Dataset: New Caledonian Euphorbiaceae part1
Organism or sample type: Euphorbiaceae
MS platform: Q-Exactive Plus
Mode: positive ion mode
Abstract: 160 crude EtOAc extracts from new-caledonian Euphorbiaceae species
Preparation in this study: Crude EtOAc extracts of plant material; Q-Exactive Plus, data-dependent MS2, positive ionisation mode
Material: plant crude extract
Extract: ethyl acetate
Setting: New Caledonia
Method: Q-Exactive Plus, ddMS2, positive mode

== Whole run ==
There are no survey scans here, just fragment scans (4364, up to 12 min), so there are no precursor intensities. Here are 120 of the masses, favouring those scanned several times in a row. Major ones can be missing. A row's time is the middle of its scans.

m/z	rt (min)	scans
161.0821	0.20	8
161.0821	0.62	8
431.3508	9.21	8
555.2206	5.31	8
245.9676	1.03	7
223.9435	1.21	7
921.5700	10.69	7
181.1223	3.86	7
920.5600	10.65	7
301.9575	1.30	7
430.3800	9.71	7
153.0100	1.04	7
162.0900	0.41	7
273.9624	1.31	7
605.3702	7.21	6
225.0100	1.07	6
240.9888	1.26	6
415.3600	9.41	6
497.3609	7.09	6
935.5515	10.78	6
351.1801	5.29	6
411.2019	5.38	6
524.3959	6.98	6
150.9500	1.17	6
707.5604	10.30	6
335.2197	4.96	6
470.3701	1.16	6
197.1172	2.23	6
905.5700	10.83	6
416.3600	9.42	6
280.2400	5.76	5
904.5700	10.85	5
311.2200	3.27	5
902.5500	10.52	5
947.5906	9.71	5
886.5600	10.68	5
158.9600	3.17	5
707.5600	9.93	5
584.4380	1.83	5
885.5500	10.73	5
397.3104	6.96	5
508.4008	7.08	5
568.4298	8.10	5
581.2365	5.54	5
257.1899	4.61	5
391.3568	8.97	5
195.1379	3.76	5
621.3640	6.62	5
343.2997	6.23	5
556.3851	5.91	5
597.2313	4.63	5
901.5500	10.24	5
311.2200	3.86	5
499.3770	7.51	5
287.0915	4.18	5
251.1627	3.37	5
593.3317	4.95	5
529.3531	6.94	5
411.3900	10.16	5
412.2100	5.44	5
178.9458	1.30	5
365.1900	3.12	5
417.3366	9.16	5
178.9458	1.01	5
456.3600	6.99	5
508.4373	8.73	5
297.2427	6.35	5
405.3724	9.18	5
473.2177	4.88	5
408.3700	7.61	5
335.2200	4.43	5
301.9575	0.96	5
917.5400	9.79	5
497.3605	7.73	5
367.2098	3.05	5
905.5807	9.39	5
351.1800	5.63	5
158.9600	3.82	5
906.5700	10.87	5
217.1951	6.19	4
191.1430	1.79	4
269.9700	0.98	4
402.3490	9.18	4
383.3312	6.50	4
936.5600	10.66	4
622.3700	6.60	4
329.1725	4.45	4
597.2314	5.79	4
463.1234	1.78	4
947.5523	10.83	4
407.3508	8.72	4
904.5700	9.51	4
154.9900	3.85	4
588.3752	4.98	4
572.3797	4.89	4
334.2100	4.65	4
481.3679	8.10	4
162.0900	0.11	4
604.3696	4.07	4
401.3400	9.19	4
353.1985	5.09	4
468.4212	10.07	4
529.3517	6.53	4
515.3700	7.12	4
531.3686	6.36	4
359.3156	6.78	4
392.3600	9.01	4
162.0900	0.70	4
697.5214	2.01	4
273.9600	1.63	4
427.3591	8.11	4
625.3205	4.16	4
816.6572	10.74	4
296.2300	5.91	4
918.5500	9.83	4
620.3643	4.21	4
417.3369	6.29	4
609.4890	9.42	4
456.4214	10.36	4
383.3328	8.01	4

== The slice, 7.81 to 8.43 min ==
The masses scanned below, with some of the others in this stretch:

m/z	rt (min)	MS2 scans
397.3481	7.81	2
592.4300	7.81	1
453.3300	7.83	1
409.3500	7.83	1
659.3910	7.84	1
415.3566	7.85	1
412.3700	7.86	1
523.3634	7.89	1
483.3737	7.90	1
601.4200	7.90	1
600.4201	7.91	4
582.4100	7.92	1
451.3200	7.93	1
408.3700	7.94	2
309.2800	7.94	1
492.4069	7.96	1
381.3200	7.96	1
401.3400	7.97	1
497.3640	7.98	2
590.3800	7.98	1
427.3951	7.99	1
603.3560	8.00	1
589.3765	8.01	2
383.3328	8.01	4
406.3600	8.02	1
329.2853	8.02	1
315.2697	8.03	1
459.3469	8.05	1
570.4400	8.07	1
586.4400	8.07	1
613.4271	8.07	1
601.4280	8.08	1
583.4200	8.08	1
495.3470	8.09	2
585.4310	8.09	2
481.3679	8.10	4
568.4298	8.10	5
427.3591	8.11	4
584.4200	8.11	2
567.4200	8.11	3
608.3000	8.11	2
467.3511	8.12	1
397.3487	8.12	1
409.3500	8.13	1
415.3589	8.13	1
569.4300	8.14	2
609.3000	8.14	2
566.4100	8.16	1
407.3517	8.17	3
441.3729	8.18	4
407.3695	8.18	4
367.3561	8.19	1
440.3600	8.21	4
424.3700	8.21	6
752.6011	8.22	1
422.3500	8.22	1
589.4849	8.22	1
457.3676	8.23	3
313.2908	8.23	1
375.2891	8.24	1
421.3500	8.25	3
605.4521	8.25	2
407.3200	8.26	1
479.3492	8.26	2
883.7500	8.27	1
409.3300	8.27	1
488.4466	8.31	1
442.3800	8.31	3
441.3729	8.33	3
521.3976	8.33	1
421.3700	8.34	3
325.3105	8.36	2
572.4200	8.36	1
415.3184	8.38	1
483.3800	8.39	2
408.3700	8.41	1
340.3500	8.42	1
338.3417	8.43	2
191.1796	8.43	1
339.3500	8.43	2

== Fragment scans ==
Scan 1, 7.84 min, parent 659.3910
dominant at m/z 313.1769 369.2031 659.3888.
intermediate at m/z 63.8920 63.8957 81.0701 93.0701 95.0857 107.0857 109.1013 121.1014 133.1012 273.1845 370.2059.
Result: By mass alone: 109.1013 C8H13+, 107.0857 C8H11+, 95.0857 C7H11+, 93.0701 C7H9+, 81.0701 C6H9+.

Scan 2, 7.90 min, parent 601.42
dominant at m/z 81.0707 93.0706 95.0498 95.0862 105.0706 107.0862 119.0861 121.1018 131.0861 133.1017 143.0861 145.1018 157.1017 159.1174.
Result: Formula C40H56O4, ion [M+H]+. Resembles Nostoxanthin (CC(C=CC=C(C)C=CC1=C(C)CC(O)C(O)C1(C)C)=CC=CC=C(C)C=CC=C(C)C=CC1=C(C)CC(O)C(O)C1(C)C) but not peak for peak; possibly an isomer.
Fragment ions:
157.1017 C12H13+
143.0861 C11H11+
131.0861 C10H11+
119.0861 C9H11+
107.0862 C8H11+
105.0706 C8H9+
95.0862 C7H11+
93.0706 C7H9+

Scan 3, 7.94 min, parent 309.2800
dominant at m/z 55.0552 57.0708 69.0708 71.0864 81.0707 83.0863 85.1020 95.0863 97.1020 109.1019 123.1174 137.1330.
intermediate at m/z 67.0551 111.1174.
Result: [M+H]+ of C20H36O2. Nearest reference: FA 20:2; the fit is partial. Class: fatty acid.
Fragment ions:
137.1330 C10H17+
123.1174 C9H15+
111.1174 C8H15+
109.1019 C8H13+
97.1020 C7H13+
95.0863 C7H11+
85.1020 C6H13+
83.0863 C6H11+
81.0707 C6H9+
67.0551 C5H7+

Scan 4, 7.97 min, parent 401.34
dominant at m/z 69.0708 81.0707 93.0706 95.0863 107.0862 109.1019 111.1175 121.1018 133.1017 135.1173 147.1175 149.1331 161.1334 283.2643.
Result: Tentative: 7-Oxocholesterol (C27H44O2, [M+H]+), CC(C)CCCC(C)C1CCC2C3C(=O)C=C4CC(O)CCC4(C)C3CCC12C, or a close isomer. Alternative with the same formula: 24-oxocholesterol (LMST01010133) (CC(C)C(=O)CCC(C)C1CCC2C3CC=C4CC(O)CCC4(C)C3CCC12C).
Fragment ions:
149.1331 C11H17+
111.1175 C8H15+
109.1019 C8H13+
107.0862 C8H11+
95.0863 C7H11+
93.0706 C7H9+
81.0707 C6H9+
69.0708 C5H9+

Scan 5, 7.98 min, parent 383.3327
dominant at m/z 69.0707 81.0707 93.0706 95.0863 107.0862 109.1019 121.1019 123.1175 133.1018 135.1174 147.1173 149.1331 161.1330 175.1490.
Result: 24-oxocholesterol (LMST01010133), C27H44O2, [M+H-H2O]+, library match (level 2). SMILES CC(C)C(=O)CCC(C)C1CCC2C3CC=C4CC(O)CCC4(C)C3CCC12C Stereochemistry is not determined. Belongs to Steroids and steroid derivatives.
Fragment ions:
175.1490 C13H19+
161.1330 C12H17+
149.1331 C11H17+
123.1175 C9H15+
109.1019 C8H13+
107.0862 C8H11+
95.0863 C7H11+
93.0706 C7H9+
81.0707 C6H9+
69.0707 C5H9+

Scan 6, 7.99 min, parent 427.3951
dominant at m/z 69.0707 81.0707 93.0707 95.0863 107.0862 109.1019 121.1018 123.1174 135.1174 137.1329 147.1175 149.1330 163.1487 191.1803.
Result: Formula C30H50O, ion [M+H]+. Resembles lanosterol (CC(C)=CCCC(C)C1CCC2(C)C3=C(CCC12C)C1(C)CCC(O)C(C)(C)C1CC3) but not peak for peak; possibly an isomer.
Fragment ions:
191.1803 C14H23+
149.1330 C11H17+
137.1329 C10H17+
123.1174 C9H15+
109.1019 C8H13+
107.0862 C8H11+
95.0863 C7H11+
93.0707 C7H9+
81.0707 C6H9+
69.0707 C5H9+

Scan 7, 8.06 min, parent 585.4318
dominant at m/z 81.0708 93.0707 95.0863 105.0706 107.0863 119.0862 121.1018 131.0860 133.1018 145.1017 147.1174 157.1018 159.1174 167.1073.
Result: [M+H]+ of C40H56O3. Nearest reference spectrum Antheraxanthin, CC(C=CC=C(C)C=CC1=C(C)CC(O)CC1(C)C)=CC=CC=C(C)C=CC=C(C)C=CC12OC1(C)CC(O)CC2(C)C; the fit is partial, so an isomer is as likely.
Fragment ions:
157.1018 C12H13+
131.0860 C10H11+
119.0862 C9H11+
107.0863 C8H11+
105.0706 C8H9+
95.0863 C7H11+
93.0707 C7H9+

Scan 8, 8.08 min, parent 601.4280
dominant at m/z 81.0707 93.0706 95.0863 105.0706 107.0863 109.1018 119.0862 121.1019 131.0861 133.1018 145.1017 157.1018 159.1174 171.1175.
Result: C40H56O4, [M+H]+: Nostoxanthin or an isomer (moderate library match). CC(C=CC=C(C)C=CC1=C(C)CC(O)C(O)C1(C)C)=CC=CC=C(C)C=CC=C(C)C=CC1=C(C)CC(O)C(O)C1(C)C. Belongs to Lipids and lipid-like molecules > Prenol lipids.
Fragment ions:
171.1175 C13H15+
157.1018 C12H13+
131.0861 C10H11+
119.0862 C9H11+
109.1018 C8H13+
107.0863 C8H11+
105.0706 C8H9+
95.0863 C7H11+
93.0706 C7H9+

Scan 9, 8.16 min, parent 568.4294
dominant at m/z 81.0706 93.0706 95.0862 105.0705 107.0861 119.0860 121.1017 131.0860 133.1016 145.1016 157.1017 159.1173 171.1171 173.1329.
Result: By mass alone: 173.1329 C13H17+, 171.1171 C13H15+, 157.1017 C12H13+, 131.0860 C10H11+, 119.0860 C9H11+, 107.0861 C8H11+, 105.0705 C8H9+, 95.0862 C7H11+, 93.0706 C7H9+, 81.0706 C6H9+.

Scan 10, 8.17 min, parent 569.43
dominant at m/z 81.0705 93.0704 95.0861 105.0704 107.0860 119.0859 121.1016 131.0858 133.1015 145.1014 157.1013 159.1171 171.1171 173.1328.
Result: By mass alone: 173.1328 C13H17+, 171.1171 C13H15+, 157.1013 C12H13+, 131.0858 C10H11+, 119.0859 C9H11+, 107.0860 C8H11+, 105.0704 C8H9+, 95.0861 C7H11+, 93.0704 C7H9+, 81.0705 C6H9+.

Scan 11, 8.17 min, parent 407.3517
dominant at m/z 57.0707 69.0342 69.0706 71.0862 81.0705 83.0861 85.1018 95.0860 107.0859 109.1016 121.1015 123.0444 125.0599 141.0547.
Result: By mass alone: 109.1016 C8H13+, 107.0859 C8H11+, 95.0860 C7H11+, 85.1018 C6H13+, 83.0861 C6H11+, 81.0705 C6H9+, 71.0862 C5H11+, 69.0706 C5H9+, 69.0342 C4H5O+, 57.0707 C4H9+.

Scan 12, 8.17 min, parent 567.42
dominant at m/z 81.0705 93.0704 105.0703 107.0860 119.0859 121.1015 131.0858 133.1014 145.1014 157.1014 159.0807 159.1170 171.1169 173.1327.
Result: Elutes with scan 7, and the two masses fit one molecule, C40H56O3, as [M+H]+ there and [M+H-H2O]+ here. From this scan alone: By mass alone: 173.1327 C13H17+, 171.1169 C13H15+, 157.1014 C12H13+, 131.0858 C10H11+, 119.0859 C9H11+, 107.0860 C8H11+, 105.0703 C8H9+, 93.0704 C7H9+, 81.0705 C6H9+.

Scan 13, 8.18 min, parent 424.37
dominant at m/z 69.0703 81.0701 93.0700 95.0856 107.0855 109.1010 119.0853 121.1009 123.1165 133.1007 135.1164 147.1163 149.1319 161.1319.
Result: By mass alone: 123.1165 C9H15+, 119.0853 C9H11+, 109.1010 C8H13+, 107.0855 C8H11+, 95.0856 C7H11+, 93.0700 C7H9+, 81.0701 C6H9+, 69.0703 C5H9+.

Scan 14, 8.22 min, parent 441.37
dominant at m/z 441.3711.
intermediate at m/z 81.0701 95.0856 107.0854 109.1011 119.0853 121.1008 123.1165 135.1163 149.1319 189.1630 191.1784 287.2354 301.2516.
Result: Level 2: 11-oxo-alpha-amyrin | C30H48O2 | [M+H]+ | CC1CCC2(C)CCC3(C)C(=CC(=O)C4C5(C)CCC(O)C(C)(C)C5CCC43C)C2C1C.
Fragment ions:
441.3711 C30H49O2+ precursor
287.2354 C20H31O+
191.1784 C14H23+
189.1630 C14H21+
149.1319 C11H17+
123.1165 C9H15+
119.0853 C9H11+
109.1011 C8H13+
107.0854 C8H11+
95.0856 C7H11+
81.0701 C6H9+

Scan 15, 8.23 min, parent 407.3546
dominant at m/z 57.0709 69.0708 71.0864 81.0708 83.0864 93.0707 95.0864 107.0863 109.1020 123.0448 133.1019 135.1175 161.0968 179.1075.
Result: By mass alone: 123.0448 C7H7O2+, 109.1020 C8H13+, 107.0863 C8H11+, 95.0864 C7H11+, 93.0707 C7H9+, 83.0864 C6H11+, 81.0708 C6H9+, 71.0864 C5H11+, 69.0708 C5H9+, 57.0709 C4H9+.

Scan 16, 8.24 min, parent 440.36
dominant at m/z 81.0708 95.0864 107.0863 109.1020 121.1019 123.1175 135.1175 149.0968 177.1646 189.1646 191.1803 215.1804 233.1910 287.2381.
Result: By mass alone: 149.0968 C10H13O+, 123.1175 C9H15+, 109.1020 C8H13+, 107.0863 C8H11+, 95.0864 C7H11+, 81.0708 C6H9+.

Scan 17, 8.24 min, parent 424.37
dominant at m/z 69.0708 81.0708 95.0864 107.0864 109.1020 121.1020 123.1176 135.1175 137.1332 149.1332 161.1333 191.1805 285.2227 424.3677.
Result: By mass alone: 161.1333 C12H17+, 149.1332 C11H17+, 137.1332 C10H17+, 123.1176 C9H15+, 109.1020 C8H13+, 107.0864 C8H11+, 95.0864 C7H11+, 81.0708 C6H9+, 69.0708 C5H9+.

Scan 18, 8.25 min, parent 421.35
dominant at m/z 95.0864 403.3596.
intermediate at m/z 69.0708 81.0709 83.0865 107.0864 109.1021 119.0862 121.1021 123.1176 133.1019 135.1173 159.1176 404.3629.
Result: By mass alone: 123.1176 C9H15+, 119.0862 C9H11+, 109.1021 C8H13+, 107.0864 C8H11+, 95.0864 C7H11+, 83.0865 C6H11+, 81.0709 C6H9+, 69.0708 C5H9+.

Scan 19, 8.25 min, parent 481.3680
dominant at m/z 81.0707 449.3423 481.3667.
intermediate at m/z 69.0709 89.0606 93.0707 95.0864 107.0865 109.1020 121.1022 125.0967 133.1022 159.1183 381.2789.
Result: By mass alone: 125.0967 C8H13O+, 109.1020 C8H13+, 107.0865 C8H11+, 95.0864 C7H11+, 93.0707 C7H9+, 89.0606 C4H9O2+, 81.0707 C6H9+, 69.0709 C5H9+.

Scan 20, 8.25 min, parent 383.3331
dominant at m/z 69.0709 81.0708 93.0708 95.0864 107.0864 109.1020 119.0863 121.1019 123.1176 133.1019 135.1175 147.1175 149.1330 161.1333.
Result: Level 2: 24-oxocholesterol (LMST01010133) | C27H44O2 | [M+H-H2O]+ | CC(C)C(=O)CCC(C)C1CCC2C3CC=C4CC(O)CCC4(C)C3CCC12C.
Fragment ions:
161.1333 C12H17+
149.1330 C11H17+
123.1176 C9H15+
119.0863 C9H11+
109.1020 C8H13+
107.0864 C8H11+
95.0864 C7H11+
93.0708 C7H9+
81.0708 C6H9+
69.0709 C5H9+

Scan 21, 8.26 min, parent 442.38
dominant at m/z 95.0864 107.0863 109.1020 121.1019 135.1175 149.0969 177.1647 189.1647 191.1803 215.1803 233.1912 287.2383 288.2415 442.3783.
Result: By mass alone: 149.0969 C10H13O+, 109.1020 C8H13+, 107.0863 C8H11+, 95.0864 C7H11+.

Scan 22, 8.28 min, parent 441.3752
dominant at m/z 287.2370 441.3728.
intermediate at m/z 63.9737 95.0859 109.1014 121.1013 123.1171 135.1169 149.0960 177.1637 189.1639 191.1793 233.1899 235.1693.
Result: Putatively 11-oxo-alpha-amyrin (C30H48O2, [M+H]+): CC1CCC2(C)CCC3(C)C(=CC(=O)C4C5(C)CCC(O)C(C)(C)C5CCC43C)C2C1C. Belongs to Lipids and lipid-like molecules / Prenol lipids.
Fragment ions:
441.3728 C30H49O2+ precursor
287.2370 C20H31O+
235.1693 C15H23O2+
233.1899 C16H25O+
191.1793 C14H23+
189.1639 C14H21+
177.1637 C13H21+
149.0960 C10H13O+
123.1171 C9H15+
109.1014 C8H13+
95.0859 C7H11+

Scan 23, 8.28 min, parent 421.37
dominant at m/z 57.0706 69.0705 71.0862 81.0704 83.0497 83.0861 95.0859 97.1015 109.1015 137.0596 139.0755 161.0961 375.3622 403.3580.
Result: By mass alone: 109.1015 C8H13+, 97.1015 C7H13+, 95.0859 C7H11+, 83.0861 C6H11+, 81.0704 C6H9+, 71.0862 C5H11+, 69.0705 C5H9+, 57.0706 C4H9+.

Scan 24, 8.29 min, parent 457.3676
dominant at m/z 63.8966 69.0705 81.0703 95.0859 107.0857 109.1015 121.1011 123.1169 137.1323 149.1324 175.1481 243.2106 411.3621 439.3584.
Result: Tentative: Ursolic acid (C30H48O3, [M+H]+), CC1CCC2(C(=O)O)CCC3(C)C(=CCC4C5(C)CCC(O)C(C)(C)C5CCC43C)C2C1C, or a close isomer. Could also be Oleanolic acid (CC1(C)CCC2(C(=O)O)CCC3(C)C(=CCC4C5(C)CCC(O)C(C)(C)C5CCC43C)C2C1).
Fragment ions:
439.3584 C30H47O2+ (H2O lost)
411.3621 C29H47O+ (CH2O2 lost)
175.1481 C13H19+
149.1324 C11H17+
137.1323 C10H17+
123.1169 C9H15+
109.1015 C8H13+
107.0857 C8H11+
95.0859 C7H11+
81.0703 C6H9+
69.0705 C5H9+

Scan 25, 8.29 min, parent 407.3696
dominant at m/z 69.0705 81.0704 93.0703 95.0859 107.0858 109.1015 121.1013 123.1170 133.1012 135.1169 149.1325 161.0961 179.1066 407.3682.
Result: By mass alone: 149.1325 C11H17+, 123.1170 C9H15+, 109.1015 C8H13+, 107.0858 C8H11+, 95.0859 C7H11+, 93.0703 C7H9+, 81.0704 C6H9+, 69.0705 C5H9+.

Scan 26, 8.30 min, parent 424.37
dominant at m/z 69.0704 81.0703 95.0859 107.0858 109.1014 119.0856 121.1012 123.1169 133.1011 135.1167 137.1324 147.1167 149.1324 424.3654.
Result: By mass alone: 149.1324 C11H17+, 137.1324 C10H17+, 123.1169 C9H15+, 119.0856 C9H11+, 109.1014 C8H13+, 107.0858 C8H11+, 95.0859 C7H11+, 81.0703 C6H9+, 69.0704 C5H9+.

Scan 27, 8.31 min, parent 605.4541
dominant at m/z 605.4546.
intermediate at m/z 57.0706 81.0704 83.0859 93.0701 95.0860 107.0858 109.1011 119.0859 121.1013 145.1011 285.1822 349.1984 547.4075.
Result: By mass alone: 119.0859 C9H11+, 109.1011 C8H13+, 107.0858 C8H11+, 95.0860 C7H11+, 93.0701 C7H9+, 83.0859 C6H11+, 81.0704 C6H9+, 57.0706 C4H9+.

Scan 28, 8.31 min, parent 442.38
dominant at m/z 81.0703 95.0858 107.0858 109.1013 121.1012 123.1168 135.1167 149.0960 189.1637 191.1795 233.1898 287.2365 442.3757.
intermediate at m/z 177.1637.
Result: By mass alone: 123.1168 C9H15+, 109.1013 C8H13+, 107.0858 C8H11+, 95.0858 C7H11+, 81.0703 C6H9+.

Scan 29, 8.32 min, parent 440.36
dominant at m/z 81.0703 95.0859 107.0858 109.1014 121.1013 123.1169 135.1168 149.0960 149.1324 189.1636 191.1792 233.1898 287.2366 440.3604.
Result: Best ion formula, uncertain: C30H47O2+. The selected precursor is its M+1 isotope peak. Confidence 0.86.

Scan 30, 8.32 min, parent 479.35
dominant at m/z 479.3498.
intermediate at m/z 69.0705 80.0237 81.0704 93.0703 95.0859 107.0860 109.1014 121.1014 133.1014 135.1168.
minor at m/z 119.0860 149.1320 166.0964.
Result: By mass alone: 119.0860 C9H11+, 109.1014 C8H13+, 107.0860 C8H11+, 95.0859 C7H11+, 93.0703 C7H9+, 81.0704 C6H9+, 80.0237 C3H2N3+, 69.0705 C5H9+.

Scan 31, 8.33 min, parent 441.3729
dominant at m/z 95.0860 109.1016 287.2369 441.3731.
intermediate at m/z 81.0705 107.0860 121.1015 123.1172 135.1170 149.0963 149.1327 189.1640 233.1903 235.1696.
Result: C30H48O2, seen as [M+H]+. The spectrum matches 11-oxo-alpha-amyrin, CC1CCC2(C)CCC3(C)C(=CC(=O)C4C5(C)CCC(O)C(C)(C)C5CCC43C)C2C1C (MSI level 2).
Fragment ions:
441.3731 C30H49O2+ precursor
287.2369 C20H31O+
235.1696 C15H23O2+
233.1903 C16H25O+
189.1640 C14H21+
149.1327 C11H17+
149.0963 C10H13O+
123.1172 C9H15+
109.1016 C8H13+
107.0860 C8H11+
95.0860 C7H11+
81.0705 C6H9+

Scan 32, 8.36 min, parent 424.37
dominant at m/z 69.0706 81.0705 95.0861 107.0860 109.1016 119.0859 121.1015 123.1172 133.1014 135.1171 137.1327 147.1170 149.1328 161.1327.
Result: By mass alone: 161.1327 C12H17+, 149.1328 C11H17+, 137.1327 C10H17+, 123.1172 C9H15+, 119.0859 C9H11+, 109.1016 C8H13+, 107.0860 C8H11+, 95.0861 C7H11+, 81.0705 C6H9+, 69.0706 C5H9+.

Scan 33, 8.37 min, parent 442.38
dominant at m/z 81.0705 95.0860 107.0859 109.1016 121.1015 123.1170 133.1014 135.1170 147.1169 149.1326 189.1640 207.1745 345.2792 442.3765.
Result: By mass alone: 149.1326 C11H17+, 123.1170 C9H15+, 109.1016 C8H13+, 107.0859 C8H11+, 95.0860 C7H11+, 81.0705 C6H9+.

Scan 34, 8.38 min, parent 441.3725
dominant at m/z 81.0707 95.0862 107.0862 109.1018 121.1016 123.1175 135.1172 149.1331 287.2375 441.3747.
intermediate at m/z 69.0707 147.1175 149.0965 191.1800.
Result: Level 3: C30H48O2 | [M+H]+ | 22-Hydoxy-2-hopen-1-one or isomer | CC(C)(O)C1CCC2(C)C1CCC1(C)C2CCC2C3(C)C(=O)C=CC(C)(C)C3CCC21C Could also be 11-oxo-alpha-amyrin (CC1CCC2(C)CCC3(C)C(=CC(=O)C4C5(C)CCC(O)C(C)(C)C5CCC43C)C2C1C).
Fragment ions:
441.3747 C30H49O2+ precursor
191.1800 C14H23+
149.1331 C11H17+
149.0965 C10H13O+
123.1175 C9H15+
109.1018 C8H13+
107.0862 C8H11+
95.0862 C7H11+
81.0707 C6H9+
69.0707 C5H9+

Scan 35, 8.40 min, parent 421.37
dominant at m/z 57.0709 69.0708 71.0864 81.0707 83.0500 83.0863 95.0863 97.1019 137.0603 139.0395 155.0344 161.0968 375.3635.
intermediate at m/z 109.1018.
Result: By mass alone: 109.1018 C8H13+, 97.1019 C7H13+, 95.0863 C7H11+, 83.0863 C6H11+, 83.0500 C5H7O+, 81.0707 C6H9+, 71.0864 C5H11+, 69.0708 C5H9+, 57.0709 C4H9+.

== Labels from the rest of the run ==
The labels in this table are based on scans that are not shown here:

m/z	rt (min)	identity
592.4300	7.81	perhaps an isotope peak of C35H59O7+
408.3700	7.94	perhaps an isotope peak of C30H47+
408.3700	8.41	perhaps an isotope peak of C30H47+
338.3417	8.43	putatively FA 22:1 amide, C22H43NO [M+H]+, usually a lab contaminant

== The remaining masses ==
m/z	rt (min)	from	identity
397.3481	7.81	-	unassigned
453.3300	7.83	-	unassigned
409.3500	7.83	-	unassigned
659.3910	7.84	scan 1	unassigned
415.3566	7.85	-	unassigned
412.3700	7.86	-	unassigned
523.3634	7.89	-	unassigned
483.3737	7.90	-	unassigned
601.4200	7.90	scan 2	tentatively Nostoxanthin or an isomer, C40H56O4 [M+H]+
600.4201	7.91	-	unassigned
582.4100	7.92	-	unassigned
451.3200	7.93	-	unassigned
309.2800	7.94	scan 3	tentatively FA 20:2 or an isomer, C20H36O2 [M+H]+
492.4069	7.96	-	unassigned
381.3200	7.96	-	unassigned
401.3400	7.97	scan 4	tentatively 7-Oxocholesterol or an isomer, C27H44O2 [M+H]+
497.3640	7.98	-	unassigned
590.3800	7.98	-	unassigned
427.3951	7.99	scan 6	tentatively lanosterol or an isomer, C30H50O [M+H]+
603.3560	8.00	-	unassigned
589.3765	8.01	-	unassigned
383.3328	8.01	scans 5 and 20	putatively 24-oxocholesterol (LMST01010133), C27H44O2 [M+H-H2O]+
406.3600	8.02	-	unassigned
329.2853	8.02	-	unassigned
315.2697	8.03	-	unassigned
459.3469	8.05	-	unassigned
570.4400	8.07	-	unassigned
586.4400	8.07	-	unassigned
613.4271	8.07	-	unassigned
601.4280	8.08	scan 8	tentatively Nostoxanthin or an isomer, C40H56O4 [M+H]+
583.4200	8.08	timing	probably [M+H-H2O]+ of the molecule that gives 601.4280 (tentatively Nostoxanthin or an isomer)
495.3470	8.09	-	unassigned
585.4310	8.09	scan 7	tentatively Antheraxanthin or an isomer, C40H56O3 [M+H]+
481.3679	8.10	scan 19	unassigned
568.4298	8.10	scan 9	unassigned
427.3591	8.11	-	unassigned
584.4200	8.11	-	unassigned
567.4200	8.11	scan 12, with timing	probably [M+H-H2O]+ of the molecule that gives 585.4310 (tentatively Antheraxanthin or an isomer)
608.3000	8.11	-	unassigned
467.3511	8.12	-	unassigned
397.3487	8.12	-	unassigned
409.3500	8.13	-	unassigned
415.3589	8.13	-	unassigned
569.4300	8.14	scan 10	unassigned
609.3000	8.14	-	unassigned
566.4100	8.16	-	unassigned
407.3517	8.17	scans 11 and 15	unassigned
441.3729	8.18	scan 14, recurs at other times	putatively 11-oxo-alpha-amyrin, C30H48O2 [M+H]+ (perhaps background, or a peak's tail)
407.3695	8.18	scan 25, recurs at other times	unassigned (perhaps background, or a peak's tail)
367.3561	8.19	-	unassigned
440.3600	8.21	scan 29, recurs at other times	perhaps an isotope peak of C30H47O2+ (perhaps background, or a peak's tail)
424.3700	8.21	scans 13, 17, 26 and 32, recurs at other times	unassigned (perhaps background, or a peak's tail)
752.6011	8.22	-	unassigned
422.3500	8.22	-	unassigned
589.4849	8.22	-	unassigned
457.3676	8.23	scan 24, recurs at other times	tentatively Ursolic acid or an isomer, C30H48O3 [M+H]+ (perhaps background, or a peak's tail)
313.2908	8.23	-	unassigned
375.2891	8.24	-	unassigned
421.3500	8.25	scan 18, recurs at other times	unassigned (perhaps background, or a peak's tail)
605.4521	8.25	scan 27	unassigned
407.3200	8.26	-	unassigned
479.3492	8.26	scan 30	unassigned
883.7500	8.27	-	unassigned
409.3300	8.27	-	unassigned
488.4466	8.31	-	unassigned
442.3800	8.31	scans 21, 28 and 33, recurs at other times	unassigned (perhaps background, or a peak's tail)
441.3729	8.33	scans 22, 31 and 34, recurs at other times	putatively 11-oxo-alpha-amyrin, C30H48O2 [M+H]+ (perhaps background, or a peak's tail)
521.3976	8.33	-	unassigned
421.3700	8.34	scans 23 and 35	unassigned
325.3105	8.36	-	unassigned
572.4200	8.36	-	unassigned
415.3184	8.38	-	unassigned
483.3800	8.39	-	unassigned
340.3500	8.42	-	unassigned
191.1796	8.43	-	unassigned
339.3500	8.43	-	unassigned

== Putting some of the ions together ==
- At 8.08 min, 2 masses probably come from one molecule, tentatively Nostoxanthin or an isomer (C40H56O4): 601.4280 [M+H]+ and 583.4200 [M+H-H2O]+.
- At 8.09 min, 2 masses probably come from one molecule, tentatively Antheraxanthin or an isomer (C40H56O3): 585.4310 [M+H]+ and 567.4200 [M+H-H2O]+.